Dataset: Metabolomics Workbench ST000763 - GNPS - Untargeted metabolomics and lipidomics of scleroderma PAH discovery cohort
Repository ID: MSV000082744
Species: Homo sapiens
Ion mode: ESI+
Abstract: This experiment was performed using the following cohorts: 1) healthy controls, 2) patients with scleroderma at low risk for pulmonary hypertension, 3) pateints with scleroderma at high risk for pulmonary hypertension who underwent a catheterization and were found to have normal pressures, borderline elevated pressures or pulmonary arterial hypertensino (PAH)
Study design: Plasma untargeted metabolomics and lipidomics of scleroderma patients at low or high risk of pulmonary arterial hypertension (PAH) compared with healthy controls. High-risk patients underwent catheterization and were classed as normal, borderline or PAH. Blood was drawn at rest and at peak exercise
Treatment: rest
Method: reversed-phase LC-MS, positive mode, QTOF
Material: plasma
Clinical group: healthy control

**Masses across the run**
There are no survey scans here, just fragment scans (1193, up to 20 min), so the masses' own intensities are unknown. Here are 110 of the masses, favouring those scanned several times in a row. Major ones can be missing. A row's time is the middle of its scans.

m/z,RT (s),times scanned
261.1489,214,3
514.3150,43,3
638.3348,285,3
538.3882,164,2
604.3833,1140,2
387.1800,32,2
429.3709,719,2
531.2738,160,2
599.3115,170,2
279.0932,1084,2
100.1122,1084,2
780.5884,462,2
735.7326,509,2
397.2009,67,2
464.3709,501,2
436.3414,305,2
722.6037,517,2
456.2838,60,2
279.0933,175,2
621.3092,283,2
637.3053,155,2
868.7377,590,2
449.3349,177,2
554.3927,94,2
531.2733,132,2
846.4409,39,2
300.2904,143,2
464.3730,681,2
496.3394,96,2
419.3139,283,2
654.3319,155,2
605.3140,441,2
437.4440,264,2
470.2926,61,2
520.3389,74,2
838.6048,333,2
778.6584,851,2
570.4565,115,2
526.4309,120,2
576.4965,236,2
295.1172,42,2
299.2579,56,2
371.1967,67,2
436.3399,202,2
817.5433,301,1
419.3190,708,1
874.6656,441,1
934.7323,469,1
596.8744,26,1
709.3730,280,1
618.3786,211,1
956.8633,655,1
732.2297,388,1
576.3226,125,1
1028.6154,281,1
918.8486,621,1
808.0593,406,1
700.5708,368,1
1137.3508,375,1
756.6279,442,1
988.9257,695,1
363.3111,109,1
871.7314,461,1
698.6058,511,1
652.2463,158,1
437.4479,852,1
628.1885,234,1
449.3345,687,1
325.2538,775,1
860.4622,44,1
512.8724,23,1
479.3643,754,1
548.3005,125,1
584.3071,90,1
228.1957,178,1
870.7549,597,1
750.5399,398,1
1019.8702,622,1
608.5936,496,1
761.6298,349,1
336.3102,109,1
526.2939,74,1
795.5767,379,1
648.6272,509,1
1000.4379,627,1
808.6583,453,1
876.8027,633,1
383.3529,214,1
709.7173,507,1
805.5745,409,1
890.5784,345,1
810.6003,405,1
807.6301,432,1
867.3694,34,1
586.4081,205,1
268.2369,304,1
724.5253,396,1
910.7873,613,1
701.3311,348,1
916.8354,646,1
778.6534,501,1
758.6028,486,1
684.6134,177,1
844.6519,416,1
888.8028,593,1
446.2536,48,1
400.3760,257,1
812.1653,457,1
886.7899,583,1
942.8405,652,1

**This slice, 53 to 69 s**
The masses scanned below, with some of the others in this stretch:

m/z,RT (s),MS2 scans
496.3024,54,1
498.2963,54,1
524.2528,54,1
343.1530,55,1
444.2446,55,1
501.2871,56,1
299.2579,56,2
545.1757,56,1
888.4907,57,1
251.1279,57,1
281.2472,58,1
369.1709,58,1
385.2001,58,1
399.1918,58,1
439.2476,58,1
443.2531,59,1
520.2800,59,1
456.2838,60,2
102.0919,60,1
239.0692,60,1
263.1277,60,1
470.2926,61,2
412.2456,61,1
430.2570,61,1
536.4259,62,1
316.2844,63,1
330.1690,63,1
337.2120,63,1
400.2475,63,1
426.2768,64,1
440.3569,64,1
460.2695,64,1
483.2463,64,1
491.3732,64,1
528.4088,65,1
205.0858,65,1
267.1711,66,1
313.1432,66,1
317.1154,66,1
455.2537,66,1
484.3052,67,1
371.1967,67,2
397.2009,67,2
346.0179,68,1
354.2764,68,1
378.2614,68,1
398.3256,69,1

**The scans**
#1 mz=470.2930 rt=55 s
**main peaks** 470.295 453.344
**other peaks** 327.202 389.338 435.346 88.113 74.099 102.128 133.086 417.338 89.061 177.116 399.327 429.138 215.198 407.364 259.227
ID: Fragments with one fitting formula: 102.128 C6H16N+, 89.061 C4H9O2+, 88.113 C5H14N+.

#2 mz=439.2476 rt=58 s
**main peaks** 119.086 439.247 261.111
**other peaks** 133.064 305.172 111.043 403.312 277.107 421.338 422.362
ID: Best ion formula, uncertain: C27H35O5+.
Annotated peaks: 439.247 C27H35O5+ precursor; 277.107 C15H17O5+ (loss of C12H18); 261.111 C15H17O4+ (loss of C12H18O); 133.064 C9H9O+; 119.086 C9H11+; 111.043 C6H7O2+

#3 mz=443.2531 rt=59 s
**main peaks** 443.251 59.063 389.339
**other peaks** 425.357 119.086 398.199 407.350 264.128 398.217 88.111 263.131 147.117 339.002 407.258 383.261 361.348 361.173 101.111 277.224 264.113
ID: Fragments with one fitting formula: 147.117 C11H15+, 119.086 C9H11+, 88.111 C5H14N+.

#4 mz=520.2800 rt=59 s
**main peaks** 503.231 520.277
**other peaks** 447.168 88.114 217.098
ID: Best ion formula, uncertain: C28H35FN7O2+. A better scan would help confirm this. Some main peaks are unassigned, so the spectrum may be mixed.

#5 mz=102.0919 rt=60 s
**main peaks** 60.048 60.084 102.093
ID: Best ion formula, uncertain: C5H12NO+.

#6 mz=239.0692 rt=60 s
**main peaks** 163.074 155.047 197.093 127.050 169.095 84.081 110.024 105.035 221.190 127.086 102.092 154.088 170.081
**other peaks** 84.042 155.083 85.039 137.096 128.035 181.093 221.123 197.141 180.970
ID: Fragments with one fitting formula: 85.039 C3H5N2O+, 84.081 C5H10N+. Possible markers: 84.081 (lysine or pipecolate immonium).

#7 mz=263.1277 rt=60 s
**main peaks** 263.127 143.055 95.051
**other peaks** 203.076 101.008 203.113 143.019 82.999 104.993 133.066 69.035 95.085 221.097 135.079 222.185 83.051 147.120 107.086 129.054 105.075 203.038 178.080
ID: The ion is C15H19O4+. A better scan would help confirm this.

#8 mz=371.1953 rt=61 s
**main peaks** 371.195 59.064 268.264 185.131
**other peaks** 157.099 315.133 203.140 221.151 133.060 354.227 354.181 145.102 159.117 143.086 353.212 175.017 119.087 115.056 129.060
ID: Best ion formula, uncertain: C21H27N2O4+. A better scan would help confirm this.

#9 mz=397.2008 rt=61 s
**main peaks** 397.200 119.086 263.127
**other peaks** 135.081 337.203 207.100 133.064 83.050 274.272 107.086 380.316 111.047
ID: The ion is C24H29O5+.
Chance of each structure for C24H30O6 [M+H-H2O]+: Dimethyldibenzylidene sorbitol, Cc1ccc(C2OC3COC(c4ccc(C)c(C)c4)OC3C(C(O)CO)O2)cc1C: 0.21; Cc1ccc(C)c(C2OC3COC(c4cc(C)ccc4C)OC3C(C(O)CO)O2)c1: 0.04; not listed: 0.75
Annotated peaks: 397.200 C24H29O5+ precursor; 263.127 C15H19O4+ (loss of C9H10O); 135.081 C9H11O+; 133.064 C9H9O+; 119.086 C9H11+; 107.086 C8H11+; 83.050 C5H7O+

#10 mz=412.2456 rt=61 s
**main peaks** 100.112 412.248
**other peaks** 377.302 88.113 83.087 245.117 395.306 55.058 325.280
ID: Fragments with one fitting formula: 100.112 C6H14N+, 88.113 C5H14N+.

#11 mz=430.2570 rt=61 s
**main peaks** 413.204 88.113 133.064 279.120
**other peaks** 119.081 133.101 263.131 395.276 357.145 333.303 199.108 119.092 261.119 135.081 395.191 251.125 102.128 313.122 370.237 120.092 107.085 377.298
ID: Fragments with one fitting formula: 135.081 C9H11O+, 107.085 C8H11+, 102.128 C6H16N+, 88.113 C5H14N+.

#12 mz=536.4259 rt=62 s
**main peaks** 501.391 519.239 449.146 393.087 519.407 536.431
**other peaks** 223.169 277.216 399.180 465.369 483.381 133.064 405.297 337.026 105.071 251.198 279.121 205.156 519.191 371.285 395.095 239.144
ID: Mass differences fit H2O + NH3 to 501.391. Fragments with one fitting formula: 105.071 C8H9+.

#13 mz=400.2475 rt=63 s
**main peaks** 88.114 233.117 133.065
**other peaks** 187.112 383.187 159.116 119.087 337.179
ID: Best ion formula, uncertain: C22H35NNaO4+. This ion alone may not settle the call.

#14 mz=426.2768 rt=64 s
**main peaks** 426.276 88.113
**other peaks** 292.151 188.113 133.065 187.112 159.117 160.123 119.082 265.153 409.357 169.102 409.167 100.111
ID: Fragments with one fitting formula: 169.102 C13H13+, 159.117 C12H15+, 88.113 C5H14N+.

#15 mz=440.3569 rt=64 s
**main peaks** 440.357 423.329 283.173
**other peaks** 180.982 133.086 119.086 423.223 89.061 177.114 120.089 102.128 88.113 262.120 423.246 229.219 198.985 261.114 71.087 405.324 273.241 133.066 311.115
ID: [M+NH4]+ of C22H46O7; a weak lead is CCCCCCCCCCOCCOCCOCCOCCOCCOCCO or something close to it. Likely class: Organooxygen compounds. A better scan would help confirm this.
Annotated peaks: 440.357 C22H50NO7+ precursor; 423.329 C22H47O7+ (loss of NH3); 405.324 C22H45O6+ (loss of H2O + NH3); 133.086 C6H13O3+; 119.086 C9H11+; 89.061 C4H9O2+

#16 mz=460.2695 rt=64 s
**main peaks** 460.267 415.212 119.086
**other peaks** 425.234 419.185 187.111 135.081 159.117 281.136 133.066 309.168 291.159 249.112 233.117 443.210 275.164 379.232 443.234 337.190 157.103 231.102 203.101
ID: Best ion formula, uncertain: C26H38NO6+. A better scan would help confirm this.
Annotated peaks: 460.267 C26H38NO6+ precursor; 425.234 C26H33O5+ (loss of H2O + NH3); 415.212 C24H31O6+ (loss of C2H7N); 309.168 C17H25O5+ (loss of C9H13NO); 291.159 C17H23O4+ (loss of C9H15NO2); 281.136 C15H21O5+ (loss of C11H17NO); 275.164 C17H23O3+ (loss of C9H15NO3); 249.112 C14H17O4+; 233.117 C14H17O3+; 231.102 C14H15O3+; 187.111 C13H15O+; 159.117 C12H15+; 135.081 C9H11O+; 133.066 C9H9O+; 119.086 C9H11+

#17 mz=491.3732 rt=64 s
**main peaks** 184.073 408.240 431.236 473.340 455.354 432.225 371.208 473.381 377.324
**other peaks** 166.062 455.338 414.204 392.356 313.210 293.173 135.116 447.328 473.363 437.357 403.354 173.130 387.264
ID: Mass differences fit H2O to 473.363, 2 H2O to 455.354.

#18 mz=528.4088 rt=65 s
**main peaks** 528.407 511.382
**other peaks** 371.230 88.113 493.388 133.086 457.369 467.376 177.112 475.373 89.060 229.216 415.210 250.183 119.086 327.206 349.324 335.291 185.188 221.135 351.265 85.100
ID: Best ion formula, uncertain: C26H58NO9+.
Annotated peaks: 528.407 C26H58NO9+ precursor; 511.382 C26H55O9+ (loss of NH3); 371.230 C16H35O9+ (loss of C10H23N); 229.216 C14H29O2+; 177.112 C8H17O4+; 133.086 C6H13O3+; 119.086 C9H11+; 89.060 C4H9O2+; 85.100 C6H13+

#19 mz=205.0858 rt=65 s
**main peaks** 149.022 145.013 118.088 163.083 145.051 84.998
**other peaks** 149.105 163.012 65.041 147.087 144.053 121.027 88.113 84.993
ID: The ion is C12H13O3+. Some main peaks are unassigned, so the spectrum may be mixed.

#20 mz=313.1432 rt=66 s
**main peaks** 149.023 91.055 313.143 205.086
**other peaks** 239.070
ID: The ion is C19H21O4+. May be an in-source fragment.
Annotated peaks: 313.143 C19H21O4+ precursor; 239.070 C15H11O3+ (loss of C4H10O); 205.086 C12H13O3+ (loss of C7H8O); 149.023 C8H5O3+ (loss of C11H16O); 91.055 C7H7+

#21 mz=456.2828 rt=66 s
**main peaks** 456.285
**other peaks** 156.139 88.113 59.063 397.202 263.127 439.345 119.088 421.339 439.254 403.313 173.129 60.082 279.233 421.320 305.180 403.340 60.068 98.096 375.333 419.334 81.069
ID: Mass differences fit NH3 to 439.254. Fragments with one fitting formula: 98.096 C6H12N+, 88.113 C5H14N+, 60.082 C3H10N+.

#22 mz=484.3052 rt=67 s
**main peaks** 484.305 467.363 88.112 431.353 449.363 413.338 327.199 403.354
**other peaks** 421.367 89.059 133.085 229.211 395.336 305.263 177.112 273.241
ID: Fragments with one fitting formula: 89.059 C4H9O2+, 88.112 C5H14N+.

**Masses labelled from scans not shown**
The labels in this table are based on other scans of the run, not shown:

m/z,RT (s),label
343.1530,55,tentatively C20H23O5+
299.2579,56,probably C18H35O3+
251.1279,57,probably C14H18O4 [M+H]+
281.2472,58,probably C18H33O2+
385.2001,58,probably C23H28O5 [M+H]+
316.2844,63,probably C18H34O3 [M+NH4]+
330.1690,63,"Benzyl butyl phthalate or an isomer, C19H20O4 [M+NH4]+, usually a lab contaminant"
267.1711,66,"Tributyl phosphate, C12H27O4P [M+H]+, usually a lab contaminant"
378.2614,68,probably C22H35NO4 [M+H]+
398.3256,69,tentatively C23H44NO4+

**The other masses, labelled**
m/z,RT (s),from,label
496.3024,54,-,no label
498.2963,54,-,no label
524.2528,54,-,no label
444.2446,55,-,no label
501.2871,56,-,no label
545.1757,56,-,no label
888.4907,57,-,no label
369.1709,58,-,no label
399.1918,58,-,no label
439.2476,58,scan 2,tentatively C27H35O5+
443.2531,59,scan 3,no label
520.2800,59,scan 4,tentatively C28H35FN7O2+ (the spectrum may be mixed)
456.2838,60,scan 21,no label
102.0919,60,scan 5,tentatively C5H12NO+
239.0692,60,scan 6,no label
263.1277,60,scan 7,probably C15H19O4+
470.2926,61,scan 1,no label
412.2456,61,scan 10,no label
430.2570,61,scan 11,no label
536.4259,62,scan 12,no label
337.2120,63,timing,probably [M+K]+ of the molecule that gives 316.2844 (C18H34O3)
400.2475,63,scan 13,tentatively C22H35NNaO4+
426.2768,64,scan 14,no label
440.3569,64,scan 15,"tentatively CCCCCCCCCCOCCOCCOCCOCCOCCOCCO or an isomer, C22H46O7 [M+NH4]+, usually a lab contaminant"
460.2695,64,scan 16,tentatively C26H38NO6+
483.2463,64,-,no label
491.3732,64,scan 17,no label
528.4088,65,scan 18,tentatively C26H58NO9+
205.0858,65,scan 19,probably C12H13O3+ (the spectrum may be mixed)
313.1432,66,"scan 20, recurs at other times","C19H21O4+ (perhaps background, or a peak's tail)"
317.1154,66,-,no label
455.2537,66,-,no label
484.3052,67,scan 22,no label
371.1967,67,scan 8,tentatively C21H27N2O4+
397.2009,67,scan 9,C24H29O5+
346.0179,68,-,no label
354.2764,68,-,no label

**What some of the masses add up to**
- At 63 s, 2 masses probably come from one molecule, C18H34O3: 316.2844 [M+NH4]+ and 337.2120 [M+K]+.